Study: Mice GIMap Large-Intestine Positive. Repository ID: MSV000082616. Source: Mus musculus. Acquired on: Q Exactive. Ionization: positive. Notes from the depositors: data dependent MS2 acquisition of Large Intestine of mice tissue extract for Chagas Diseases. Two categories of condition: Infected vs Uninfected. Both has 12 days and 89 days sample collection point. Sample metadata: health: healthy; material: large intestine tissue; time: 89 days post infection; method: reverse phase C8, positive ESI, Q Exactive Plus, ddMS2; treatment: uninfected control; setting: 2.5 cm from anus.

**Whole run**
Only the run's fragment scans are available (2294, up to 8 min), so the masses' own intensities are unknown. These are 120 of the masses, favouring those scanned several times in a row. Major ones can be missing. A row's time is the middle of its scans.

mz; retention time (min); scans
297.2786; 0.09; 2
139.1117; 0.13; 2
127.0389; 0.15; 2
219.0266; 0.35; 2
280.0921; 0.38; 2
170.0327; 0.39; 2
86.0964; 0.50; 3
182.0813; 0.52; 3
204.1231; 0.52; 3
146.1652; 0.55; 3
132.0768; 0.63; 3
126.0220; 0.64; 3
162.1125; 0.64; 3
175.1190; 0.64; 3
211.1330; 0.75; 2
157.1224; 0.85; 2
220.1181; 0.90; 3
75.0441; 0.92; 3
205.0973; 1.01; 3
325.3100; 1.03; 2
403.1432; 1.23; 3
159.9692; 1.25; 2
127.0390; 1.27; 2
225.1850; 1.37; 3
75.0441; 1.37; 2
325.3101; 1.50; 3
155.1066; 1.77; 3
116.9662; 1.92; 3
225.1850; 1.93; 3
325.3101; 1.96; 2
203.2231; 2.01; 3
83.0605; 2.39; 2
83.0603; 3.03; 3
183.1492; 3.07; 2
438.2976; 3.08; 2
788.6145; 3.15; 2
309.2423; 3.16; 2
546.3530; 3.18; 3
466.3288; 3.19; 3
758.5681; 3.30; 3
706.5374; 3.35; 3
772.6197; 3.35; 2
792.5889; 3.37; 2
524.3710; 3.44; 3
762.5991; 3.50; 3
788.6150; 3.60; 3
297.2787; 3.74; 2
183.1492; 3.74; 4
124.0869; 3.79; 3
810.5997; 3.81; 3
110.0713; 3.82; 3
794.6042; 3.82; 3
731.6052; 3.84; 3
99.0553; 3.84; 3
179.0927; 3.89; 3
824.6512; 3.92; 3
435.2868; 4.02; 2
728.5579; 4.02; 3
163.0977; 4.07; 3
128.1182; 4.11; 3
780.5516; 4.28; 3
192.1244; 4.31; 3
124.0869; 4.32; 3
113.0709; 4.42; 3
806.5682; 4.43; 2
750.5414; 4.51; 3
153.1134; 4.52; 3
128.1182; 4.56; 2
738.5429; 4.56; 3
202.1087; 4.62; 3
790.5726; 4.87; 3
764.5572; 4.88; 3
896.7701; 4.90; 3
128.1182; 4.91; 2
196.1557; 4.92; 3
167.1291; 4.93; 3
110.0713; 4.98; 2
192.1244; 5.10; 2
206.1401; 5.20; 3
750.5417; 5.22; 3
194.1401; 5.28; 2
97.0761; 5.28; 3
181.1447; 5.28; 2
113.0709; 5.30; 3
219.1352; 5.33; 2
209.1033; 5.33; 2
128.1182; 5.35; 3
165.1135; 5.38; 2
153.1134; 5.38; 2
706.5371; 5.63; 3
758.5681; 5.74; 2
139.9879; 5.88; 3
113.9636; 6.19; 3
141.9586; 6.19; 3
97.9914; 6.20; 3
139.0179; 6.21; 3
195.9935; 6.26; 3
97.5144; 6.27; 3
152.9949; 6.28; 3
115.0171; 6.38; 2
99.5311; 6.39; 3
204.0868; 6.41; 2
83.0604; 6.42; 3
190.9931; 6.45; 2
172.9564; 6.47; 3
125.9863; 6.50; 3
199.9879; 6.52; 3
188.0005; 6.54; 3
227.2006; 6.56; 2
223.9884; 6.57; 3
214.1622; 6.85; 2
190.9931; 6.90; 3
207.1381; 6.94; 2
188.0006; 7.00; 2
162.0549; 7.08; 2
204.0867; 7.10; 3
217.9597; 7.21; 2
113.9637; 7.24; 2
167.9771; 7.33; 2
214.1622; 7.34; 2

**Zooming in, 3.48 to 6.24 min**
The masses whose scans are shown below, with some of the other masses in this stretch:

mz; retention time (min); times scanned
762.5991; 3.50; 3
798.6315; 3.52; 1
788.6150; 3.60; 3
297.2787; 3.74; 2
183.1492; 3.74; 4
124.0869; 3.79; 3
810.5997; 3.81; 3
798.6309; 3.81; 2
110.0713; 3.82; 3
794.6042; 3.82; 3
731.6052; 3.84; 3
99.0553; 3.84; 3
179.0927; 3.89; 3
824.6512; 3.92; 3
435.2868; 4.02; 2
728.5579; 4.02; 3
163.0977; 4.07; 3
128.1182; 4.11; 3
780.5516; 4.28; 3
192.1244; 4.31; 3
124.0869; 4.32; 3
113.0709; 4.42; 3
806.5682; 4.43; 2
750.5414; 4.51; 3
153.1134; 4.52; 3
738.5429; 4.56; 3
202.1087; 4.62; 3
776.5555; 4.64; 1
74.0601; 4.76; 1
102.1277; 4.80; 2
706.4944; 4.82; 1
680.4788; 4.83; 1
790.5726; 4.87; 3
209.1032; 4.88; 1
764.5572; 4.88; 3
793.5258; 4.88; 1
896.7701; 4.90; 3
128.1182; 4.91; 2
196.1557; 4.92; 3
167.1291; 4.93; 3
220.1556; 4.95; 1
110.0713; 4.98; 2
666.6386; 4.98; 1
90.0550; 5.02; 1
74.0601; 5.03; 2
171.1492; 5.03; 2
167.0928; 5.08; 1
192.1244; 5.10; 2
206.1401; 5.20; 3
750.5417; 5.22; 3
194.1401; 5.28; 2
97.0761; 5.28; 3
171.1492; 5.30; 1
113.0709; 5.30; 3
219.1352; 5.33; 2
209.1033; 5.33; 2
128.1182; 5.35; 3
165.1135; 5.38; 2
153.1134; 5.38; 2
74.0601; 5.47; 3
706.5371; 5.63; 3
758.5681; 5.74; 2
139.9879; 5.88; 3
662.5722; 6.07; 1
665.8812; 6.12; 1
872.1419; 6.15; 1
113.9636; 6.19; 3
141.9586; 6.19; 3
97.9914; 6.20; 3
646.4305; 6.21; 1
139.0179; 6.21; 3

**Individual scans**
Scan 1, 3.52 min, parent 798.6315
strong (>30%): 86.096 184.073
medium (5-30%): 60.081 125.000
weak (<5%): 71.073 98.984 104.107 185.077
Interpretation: Best ion formula, uncertain: C44H90NNaO7P+. Another ion of the same compound would help confirm this.
Peak formulas, by exact mass: 60.081 C3H10N+; 86.096 C5H12N+

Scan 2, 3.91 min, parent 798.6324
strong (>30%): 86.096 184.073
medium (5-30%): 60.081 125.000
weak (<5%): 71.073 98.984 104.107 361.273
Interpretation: Best ion formula, uncertain: C44H90NNaO7P+. Another ion of the same compound would help confirm this.
Peak formulas, by exact mass: 60.081 C3H10N+; 86.096 C5H12N+

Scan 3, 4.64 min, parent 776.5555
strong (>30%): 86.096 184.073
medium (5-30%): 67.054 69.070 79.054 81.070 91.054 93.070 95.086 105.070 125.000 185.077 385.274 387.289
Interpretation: Best ion formula, uncertain: C45H79NO7P+. Class: Glycerophospholipids.
Peak formulas, by exact mass: 67.054 C5H7+; 69.070 C5H9+; 79.054 C6H7+; 81.070 C6H9+; 86.096 C5H12N+; 91.054 C7H7+; 93.070 C7H9+; 95.086 C7H11+; 105.070 C8H9+; 125.000 C2H6O4P+; 184.073 C5H15NO4P+; 385.274 C25H37O3+; 387.289 C25H39O3+

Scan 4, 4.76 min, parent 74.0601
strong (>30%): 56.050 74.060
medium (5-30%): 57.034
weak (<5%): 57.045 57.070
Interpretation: Tentatively Aminoacetone, CC(=O)CN (C3H7NO, [M+H]+).
Peak formulas, by exact mass: 56.050 C3H6N+ (H2O lost); 57.034 C3H5O+ (NH3 lost); 74.060 C3H8NO+ (precursor)
Chance of each structure for C3H7NO [M+H]+: Aminoacetone, CC(=O)CN: 52%; something else: 48%

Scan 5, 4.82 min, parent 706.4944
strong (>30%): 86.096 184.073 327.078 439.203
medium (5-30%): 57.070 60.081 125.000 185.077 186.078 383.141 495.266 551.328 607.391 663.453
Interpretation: Small ions: 86.096 C5H12N+, 60.081 C3H10N+, 57.070 C4H9+.

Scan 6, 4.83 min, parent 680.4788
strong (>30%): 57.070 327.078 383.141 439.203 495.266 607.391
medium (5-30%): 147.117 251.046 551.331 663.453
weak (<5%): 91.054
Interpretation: Likely Tris(2,4-di-tert-butylphenyl)phosphate, CC(C)(C)c1ccc(OP(=O)(Oc2ccc(C(C)(C)C)cc2C(C)(C)C)Oc2ccc(C(C)(C)C)cc2C(C)(C)C)c(C(C)(C)C)c1 (C42H63O4P, [M+NH4]+). Class: Organic phosphoric acids and derivatives.
Peak formulas, by exact mass: 57.070 C4H9+; 147.117 C11H15+; 251.046 C12H12O4P+; 327.078 C18H16O4P+; 383.141 C22H24O4P+; 439.203 C26H32O4P+; 495.266 C30H40O4P+; 551.331 C34H48O4P+; 607.391 C38H56O4P+ (C4H11N lost); 663.453 C42H64O4P+ (NH3 lost)
Chance of each structure for C42H63O4P [M+NH4]+: Tris(2,4-di-tert-butylphenyl)phosphate, CC(C)(C)c1ccc(OP(=O)(Oc2ccc(C(C)(C)C)cc2C(C)(C)C)Oc2ccc(C(C)(C)C)cc2C(C)(C)C)c(C(C)(C)C)c1: 71%; something else: 29%

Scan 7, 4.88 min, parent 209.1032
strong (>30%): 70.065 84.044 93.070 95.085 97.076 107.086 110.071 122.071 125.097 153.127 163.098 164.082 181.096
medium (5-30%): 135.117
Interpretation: Best ion formula, uncertain: C9H13N4O2+.
Peak formulas, by exact mass: 70.065 C4H8N+; 84.044 C4H6NO+; 93.070 C7H9+; 95.085 C7H11+; 97.076 C5H9N2+; 110.071 C5H8N3+ (C4H5NO2 lost); 122.071 C6H8N3+ (C3H5NO2 lost); 163.098 C8H11N4+ (CH2O2 lost); 164.082 C8H10N3O+ (CH3NO lost)

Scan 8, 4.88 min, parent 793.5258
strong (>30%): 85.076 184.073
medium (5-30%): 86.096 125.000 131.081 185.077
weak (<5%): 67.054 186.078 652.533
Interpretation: Small ions: 131.081 C5H11N2O2+, 86.096 C5H12N+, 85.076 C4H9N2+.

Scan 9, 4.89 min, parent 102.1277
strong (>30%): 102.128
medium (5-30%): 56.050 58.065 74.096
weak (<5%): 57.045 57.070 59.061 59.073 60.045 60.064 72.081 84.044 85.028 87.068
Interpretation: Tentatively Triethylamine, CCN(CC)CC (C6H15N, [M+H]+). Class: Organonitrogen compounds.
Peak formulas, by exact mass: 57.070 C4H9+ (C2H7N lost); 58.065 C3H8N+ (C3H8 lost); 72.081 C4H10N+ (C2H6 lost); 74.096 C4H12N+ (C2H4 lost); 102.128 C6H16N+ (precursor)
Chance of each structure for C6H15N [M+H]+: Triethylamine, CCN(CC)CC: 58%; N,N-dimethylbutylamine, CCCCN(C)C: 4%; hexylamine, CCCCCCN: 3%; something else: 35%

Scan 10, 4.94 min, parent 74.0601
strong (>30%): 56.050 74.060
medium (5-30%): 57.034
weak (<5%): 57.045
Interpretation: Likely formula C3H7NO ([M+H]+, ion C3H8NO+).
Peak formulas, by exact mass: 56.050 C3H6N+ (H2O lost); 57.034 C3H5O+ (NH3 lost); 74.060 C3H8NO+ (precursor)
Chance of each structure for C3H7NO [M+H]+: Aminoacetone, CC(=O)CN: 42%; Acetone oxime, CC(C)=NO: 6%; N-Methylacetamide, CNC(C)=O: 3%; 3-Aminopropanal, NCCC=O: 3%; something else: 46%

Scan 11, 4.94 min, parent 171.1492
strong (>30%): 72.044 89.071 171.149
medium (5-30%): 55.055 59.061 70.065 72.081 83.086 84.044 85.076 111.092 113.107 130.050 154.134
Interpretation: Tentatively 3-Cyclohexyl-1,1-dimethylurea, CN(C)C(=O)NC1CCCCC1 (C9H18N2O, [M+H]+).
Peak formulas, by exact mass: 55.055 C4H7+; 59.061 C2H7N2+; 70.065 C4H8N+; 72.044 C3H6NO+ (C6H13N lost); 72.081 C4H10N+ (C5H9NO lost); 83.086 C6H11+ (C3H8N2O lost); 84.044 C4H6NO+ (C5H13N lost); 85.076 C4H9N2+ (C5H10O lost); 89.071 C3H9N2O+ (C6H10 lost); 111.092 C6H11N2+ (C3H8O lost); 113.107 C6H13N2+ (C3H6O lost); 171.149 C9H19N2O+ (precursor)
Chance of each structure for C9H18N2O [M+H]+: 3-Cyclohexyl-1,1-dimethylurea, CN(C)C(=O)NC1CCCCC1: 55%; something else: 45%

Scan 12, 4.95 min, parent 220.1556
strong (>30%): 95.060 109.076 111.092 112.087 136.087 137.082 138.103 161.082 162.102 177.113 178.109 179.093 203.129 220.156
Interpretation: Best ion formula, uncertain: C11H18N5+.
Peak formulas, by exact mass: 95.060 C5H7N2+; 109.076 C6H9N2+; 111.092 C6H11N2+; 112.087 C5H10N3+; 136.087 C7H10N3+ (C4H8N2 lost); 137.082 C6H9N4+ (C5H9N lost); 138.103 C7H12N3+ (C4H6N2 lost); 161.082 C8H9N4+ (C3H9N lost); 162.102 C9H12N3+ (C2H6N2 lost); 178.109 C8H12N5+ (C3H6 lost); 203.129 C11H15N4+ (NH3 lost); 220.156 C11H18N5+ (precursor)

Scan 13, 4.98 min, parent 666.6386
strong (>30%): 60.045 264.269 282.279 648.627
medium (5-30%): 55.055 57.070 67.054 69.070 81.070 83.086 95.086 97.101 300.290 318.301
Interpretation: A weak lead: Cer 42:1;O3, C42H83NO4, [M+H]+.
Peak formulas, by exact mass: 55.055 C4H7+; 57.070 C4H9+; 60.045 C2H6NO+; 67.054 C5H7+; 69.070 C5H9+; 81.070 C6H9+; 83.086 C6H11+; 95.086 C7H11+; 97.101 C7H13+; 264.269 C18H34N+; 282.279 C18H36NO+; 300.290 C18H38NO2+; 318.301 C18H40NO3+; 648.627 C42H82NO3+ (H2O lost)

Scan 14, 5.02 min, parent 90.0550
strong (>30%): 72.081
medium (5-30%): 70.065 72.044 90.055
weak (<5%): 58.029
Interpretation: The ion is C3H8NO2+. Much of the strong signal is not assigned to this ion.

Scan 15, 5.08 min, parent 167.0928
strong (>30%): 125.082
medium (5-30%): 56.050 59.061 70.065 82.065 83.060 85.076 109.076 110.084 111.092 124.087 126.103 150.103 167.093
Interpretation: Likely formula C7H10N4O ([M+H]+, ion C7H11N4O+). Class: Organonitrogen compounds.
Peak formulas, by exact mass: 56.050 C3H6N+; 59.061 C2H7N2+; 70.065 C4H8N+ (C3H3N3O lost); 82.065 C5H8N+ (C2H3N3O lost); 83.060 C4H7N2+ (C3H4N2O lost); 85.076 C4H9N2+ (C3H2N2O lost); 109.076 C6H9N2+ (CH2N2O lost); 111.092 C6H11N2+ (CN2O lost); 124.087 C6H10N3+ (HNCO lost); 125.082 C5H9N4+ (C2H2O lost); 167.093 C7H11N4O+ (precursor)
Chance of each structure for C7H10N4O [M+H]+: CC(=O)Nc1nc(C)nc(C)n1 (in silico): 9%; CC(=O)Nc1nnc(C)c(C)n1 (in silico): 5%; N-(4-amino-2-methylpyrimidin-5-yl)acetamide, CC(=O)Nc1cnc(C)nc1N: 4%; something else: 82%

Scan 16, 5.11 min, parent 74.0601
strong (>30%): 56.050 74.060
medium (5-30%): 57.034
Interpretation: Tentatively Aminoacetone, CC(=O)CN (C3H7NO, [M+H]+).
Peak formulas, by exact mass: 56.050 C3H6N+ (H2O lost); 57.034 C3H5O+ (NH3 lost); 74.060 C3H8NO+ (precursor)
Chance of each structure for C3H7NO [M+H]+: Aminoacetone, CC(=O)CN: 52%; something else: 48%

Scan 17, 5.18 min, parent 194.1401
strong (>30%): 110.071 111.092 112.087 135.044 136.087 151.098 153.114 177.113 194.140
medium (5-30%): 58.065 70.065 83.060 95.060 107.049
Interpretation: Best ion formula, uncertain: C9H16N5+.
Peak formulas, by exact mass: 58.065 C3H8N+; 70.065 C4H8N+; 83.060 C4H7N2+; 95.060 C5H7N2+ (C4H9N3 lost); 110.071 C5H8N3+ (C4H8N2 lost); 111.092 C6H11N2+ (C3H5N3 lost); 112.087 C5H10N3+ (C4H6N2 lost); 136.087 C7H10N3+ (C2H6N2 lost); 151.098 C7H11N4+ (C2H5N lost); 153.114 C7H13N4+ (C2H3N lost); 194.140 C9H16N5+ (precursor)

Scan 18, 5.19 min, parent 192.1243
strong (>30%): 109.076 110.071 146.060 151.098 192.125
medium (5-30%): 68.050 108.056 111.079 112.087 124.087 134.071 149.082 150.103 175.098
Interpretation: Best ion formula, uncertain: C9H14N5+.
Peak formulas, by exact mass: 68.050 C4H6N+; 108.056 C5H6N3+ (C4H8N2 lost); 109.076 C6H9N2+ (C3H5N3 lost); 110.071 C5H8N3+ (C4H6N2 lost); 112.087 C5H10N3+ (C4H4N2 lost); 124.087 C6H10N3+ (C3H4N2 lost); 134.071 C7H8N3+ (C2H6N2 lost); 149.082 C7H9N4+ (C2H5N lost); 150.103 C8H12N3+ (CH2N2 lost); 151.098 C7H11N4+ (C2H3N lost); 175.098 C9H11N4+ (NH3 lost); 192.125 C9H14N5+ (precursor)

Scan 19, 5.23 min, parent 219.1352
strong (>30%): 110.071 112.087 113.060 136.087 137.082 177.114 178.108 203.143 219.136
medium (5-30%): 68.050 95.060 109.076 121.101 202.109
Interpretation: Best ion formula, uncertain: C10H15N6+.
Peak formulas, by exact mass: 68.050 C4H6N+; 95.060 C5H7N2+; 109.076 C6H9N2+; 110.071 C5H8N3+; 112.087 C5H10N3+; 136.087 C7H10N3+ (C3H5N3 lost); 137.082 C6H9N4+ (C4H6N2 lost); 178.108 C8H12N5+ (C2H3N lost); 202.109 C10H12N5+ (NH3 lost); 219.136 C10H15N6+ (precursor)

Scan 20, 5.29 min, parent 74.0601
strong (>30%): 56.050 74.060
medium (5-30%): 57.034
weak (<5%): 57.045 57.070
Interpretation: Tentatively Aminoacetone, CC(=O)CN (C3H7NO, [M+H]+).
Peak formulas, by exact mass: 56.050 C3H6N+ (H2O lost); 57.034 C3H5O+ (NH3 lost); 74.060 C3H8NO+ (precursor)
Chance of each structure for C3H7NO [M+H]+: Aminoacetone, CC(=O)CN: 52%; something else: 48%

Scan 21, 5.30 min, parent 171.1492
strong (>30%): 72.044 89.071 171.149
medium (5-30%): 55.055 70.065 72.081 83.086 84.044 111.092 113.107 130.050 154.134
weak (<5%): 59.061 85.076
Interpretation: Likely formula C9H18N2O ([M+H]+, ion C9H19N2O+).
Peak formulas, by exact mass: 55.055 C4H7+; 59.061 C2H7N2+; 70.065 C4H8N+; 72.044 C3H6NO+ (C6H13N lost); 72.081 C4H10N+ (C5H9NO lost); 83.086 C6H11+ (C3H8N2O lost); 84.044 C4H6NO+ (C5H13N lost); 85.076 C4H9N2+ (C5H10O lost); 89.071 C3H9N2O+ (C6H10 lost); 111.092 C6H11N2+ (C3H8O lost); 113.107 C6H13N2+ (C3H6O lost); 171.149 C9H19N2O+ (precursor)
Chance of each structure for C9H18N2O [M+H]+: 3-Cyclohexyl-1,1-dimethylurea, CN(C)C(=O)NC1CCCCC1: 43%; something else: 57%

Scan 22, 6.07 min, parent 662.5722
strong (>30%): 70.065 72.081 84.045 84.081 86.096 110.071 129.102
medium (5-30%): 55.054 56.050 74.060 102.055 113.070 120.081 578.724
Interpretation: Small ions: 129.102 C6H13N2O+, 120.081 C8H10N+, 113.070 C5H9N2O+, 110.071 C5H8N3+, 102.055 C4H8NO2+, 86.096 C5H12N+, 84.081 C5H10N+, 84.045 C4H6NO+, 74.060 C3H8NO+, 72.081 C4H10N+, 70.065 C4H8N+, 56.050 C3H6N+, 55.054 C4H7+. Commonly read as 120.081 (phenylalanine immonium), 110.071 (histidine immonium), 86.096 (leucine or isoleucine immonium), though other structures fit.

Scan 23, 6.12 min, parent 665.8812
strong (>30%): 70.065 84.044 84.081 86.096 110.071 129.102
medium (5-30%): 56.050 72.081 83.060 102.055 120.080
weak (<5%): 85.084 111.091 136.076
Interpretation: Small ions: 129.102 C6H13N2O+, 120.080 C8H10N+, 110.071 C5H8N3+, 102.055 C4H8NO2+, 86.096 C5H12N+, 84.081 C5H10N+, 84.044 C4H6NO+, 83.060 C4H7N2+, 72.081 C4H10N+, 70.065 C4H8N+, 56.050 C3H6N+. Commonly read as 120.080 (phenylalanine immonium), 110.071 (histidine immonium), 86.096 (leucine or isoleucine immonium), though other structures fit.

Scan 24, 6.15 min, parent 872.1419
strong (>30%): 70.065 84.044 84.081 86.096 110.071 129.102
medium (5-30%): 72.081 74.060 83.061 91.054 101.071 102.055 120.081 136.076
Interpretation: Small ions: 136.076 C8H10NO+, 129.102 C6H13N2O+, 120.081 C8H10N+, 110.071 C5H8N3+, 102.055 C4H8NO2+, 101.071 C4H9N2O+, 91.054 C7H7+, 86.096 C5H12N+, 84.081 C5H10N+, 84.044 C4H6NO+, 83.061 C4H7N2+, 74.060 C3H8NO+, 72.081 C4H10N+, 70.065 C4H8N+. Commonly read as 136.076 (tyrosine immonium), 120.081 (phenylalanine immonium), 110.071 (histidine immonium), though other structures fit.

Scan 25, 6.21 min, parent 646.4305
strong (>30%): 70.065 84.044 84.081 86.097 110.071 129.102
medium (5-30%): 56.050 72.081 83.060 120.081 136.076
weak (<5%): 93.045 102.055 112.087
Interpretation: Small ions: 136.076 C8H10NO+, 129.102 C6H13N2O+, 120.081 C8H10N+, 110.071 C5H8N3+, 86.097 C5H12N+, 84.081 C5H10N+, 84.044 C4H6NO+, 83.060 C4H7N2+, 72.081 C4H10N+, 70.065 C4H8N+, 56.050 C3H6N+. Commonly read as 120.081 (phenylalanine immonium), 110.071 (histidine immonium), 86.097 (leucine or isoleucine immonium), though other structures fit.

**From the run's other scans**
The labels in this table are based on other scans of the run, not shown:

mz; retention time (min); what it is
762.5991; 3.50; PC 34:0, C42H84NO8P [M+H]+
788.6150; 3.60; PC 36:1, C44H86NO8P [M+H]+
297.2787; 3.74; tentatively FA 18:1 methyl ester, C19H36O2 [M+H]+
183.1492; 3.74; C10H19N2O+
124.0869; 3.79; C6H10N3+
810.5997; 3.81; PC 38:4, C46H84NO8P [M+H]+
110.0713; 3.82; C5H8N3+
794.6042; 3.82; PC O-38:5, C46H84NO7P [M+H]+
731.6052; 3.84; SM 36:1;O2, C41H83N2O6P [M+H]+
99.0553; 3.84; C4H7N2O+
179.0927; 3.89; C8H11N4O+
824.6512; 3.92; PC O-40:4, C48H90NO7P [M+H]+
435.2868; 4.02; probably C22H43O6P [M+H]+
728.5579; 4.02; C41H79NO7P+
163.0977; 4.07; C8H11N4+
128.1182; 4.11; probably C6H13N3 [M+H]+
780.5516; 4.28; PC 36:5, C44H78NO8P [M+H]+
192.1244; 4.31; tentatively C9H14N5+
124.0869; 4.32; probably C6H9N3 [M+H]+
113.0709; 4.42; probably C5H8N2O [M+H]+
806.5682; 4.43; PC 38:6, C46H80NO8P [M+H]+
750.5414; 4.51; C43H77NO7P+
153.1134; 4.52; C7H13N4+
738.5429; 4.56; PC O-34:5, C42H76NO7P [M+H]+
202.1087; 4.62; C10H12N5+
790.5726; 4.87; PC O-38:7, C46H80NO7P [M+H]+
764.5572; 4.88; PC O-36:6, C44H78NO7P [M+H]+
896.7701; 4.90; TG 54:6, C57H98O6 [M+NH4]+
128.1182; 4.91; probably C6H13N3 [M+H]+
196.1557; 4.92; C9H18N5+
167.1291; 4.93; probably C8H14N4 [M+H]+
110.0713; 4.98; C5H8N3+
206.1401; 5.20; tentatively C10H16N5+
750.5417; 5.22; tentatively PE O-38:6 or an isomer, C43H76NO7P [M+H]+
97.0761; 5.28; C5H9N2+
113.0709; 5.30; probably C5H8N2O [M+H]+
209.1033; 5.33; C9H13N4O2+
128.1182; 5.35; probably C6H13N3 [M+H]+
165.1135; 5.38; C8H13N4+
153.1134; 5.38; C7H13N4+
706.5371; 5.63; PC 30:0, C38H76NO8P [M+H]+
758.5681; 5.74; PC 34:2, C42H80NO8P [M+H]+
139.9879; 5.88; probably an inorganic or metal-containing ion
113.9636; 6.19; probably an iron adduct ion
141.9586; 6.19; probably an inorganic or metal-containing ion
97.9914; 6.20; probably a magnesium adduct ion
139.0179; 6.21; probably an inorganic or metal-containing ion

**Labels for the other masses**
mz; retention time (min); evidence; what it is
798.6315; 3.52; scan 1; tentatively C44H90NNaO7P+
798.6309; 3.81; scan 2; tentatively C44H90NNaO7P+
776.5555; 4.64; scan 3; tentatively C45H79NO7P+
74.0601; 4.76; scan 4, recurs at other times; tentatively Aminoacetone, C3H7NO [M+H]+ (perhaps background, or a peak's tail)
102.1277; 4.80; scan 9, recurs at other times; tentatively Triethylamine, C6H15N [M+H]+, usually a lab contaminant (perhaps background, or a peak's tail)
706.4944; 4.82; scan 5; not assigned
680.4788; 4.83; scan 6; likely Tris(2,4-di-tert-butylphenyl)phosphate, C42H63O4P [M+NH4]+, usually a lab contaminant
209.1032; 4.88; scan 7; tentatively C9H13N4O2+
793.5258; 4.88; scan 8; not assigned
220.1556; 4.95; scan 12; tentatively C11H18N5+
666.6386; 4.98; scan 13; tentatively Cer 42:1;O3, C42H83NO4 [M+H]+
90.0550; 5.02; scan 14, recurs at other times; probably C3H8NO2+ (the spectrum may be mixed) (perhaps background, or a peak's tail)
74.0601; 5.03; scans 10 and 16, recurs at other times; tentatively Aminoacetone, C3H7NO [M+H]+ (perhaps background, or a peak's tail)
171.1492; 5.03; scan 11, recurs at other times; tentatively 3-Cyclohexyl-1,1-dimethylurea, C9H18N2O [M+H]+ (perhaps background, or a peak's tail)
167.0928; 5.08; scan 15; probably C7H10N4O [M+H]+
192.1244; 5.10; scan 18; tentatively C9H14N5+
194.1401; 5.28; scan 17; tentatively C9H16N5+
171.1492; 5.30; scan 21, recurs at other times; probably C9H18N2O [M+H]+ (perhaps background, or a peak's tail)
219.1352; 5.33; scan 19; tentatively C10H15N6+
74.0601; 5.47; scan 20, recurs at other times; tentatively Aminoacetone, C3H7NO [M+H]+ (perhaps background, or a peak's tail)
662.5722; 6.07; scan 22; not assigned
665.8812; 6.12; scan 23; not assigned
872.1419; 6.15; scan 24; not assigned
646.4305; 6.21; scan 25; not assigned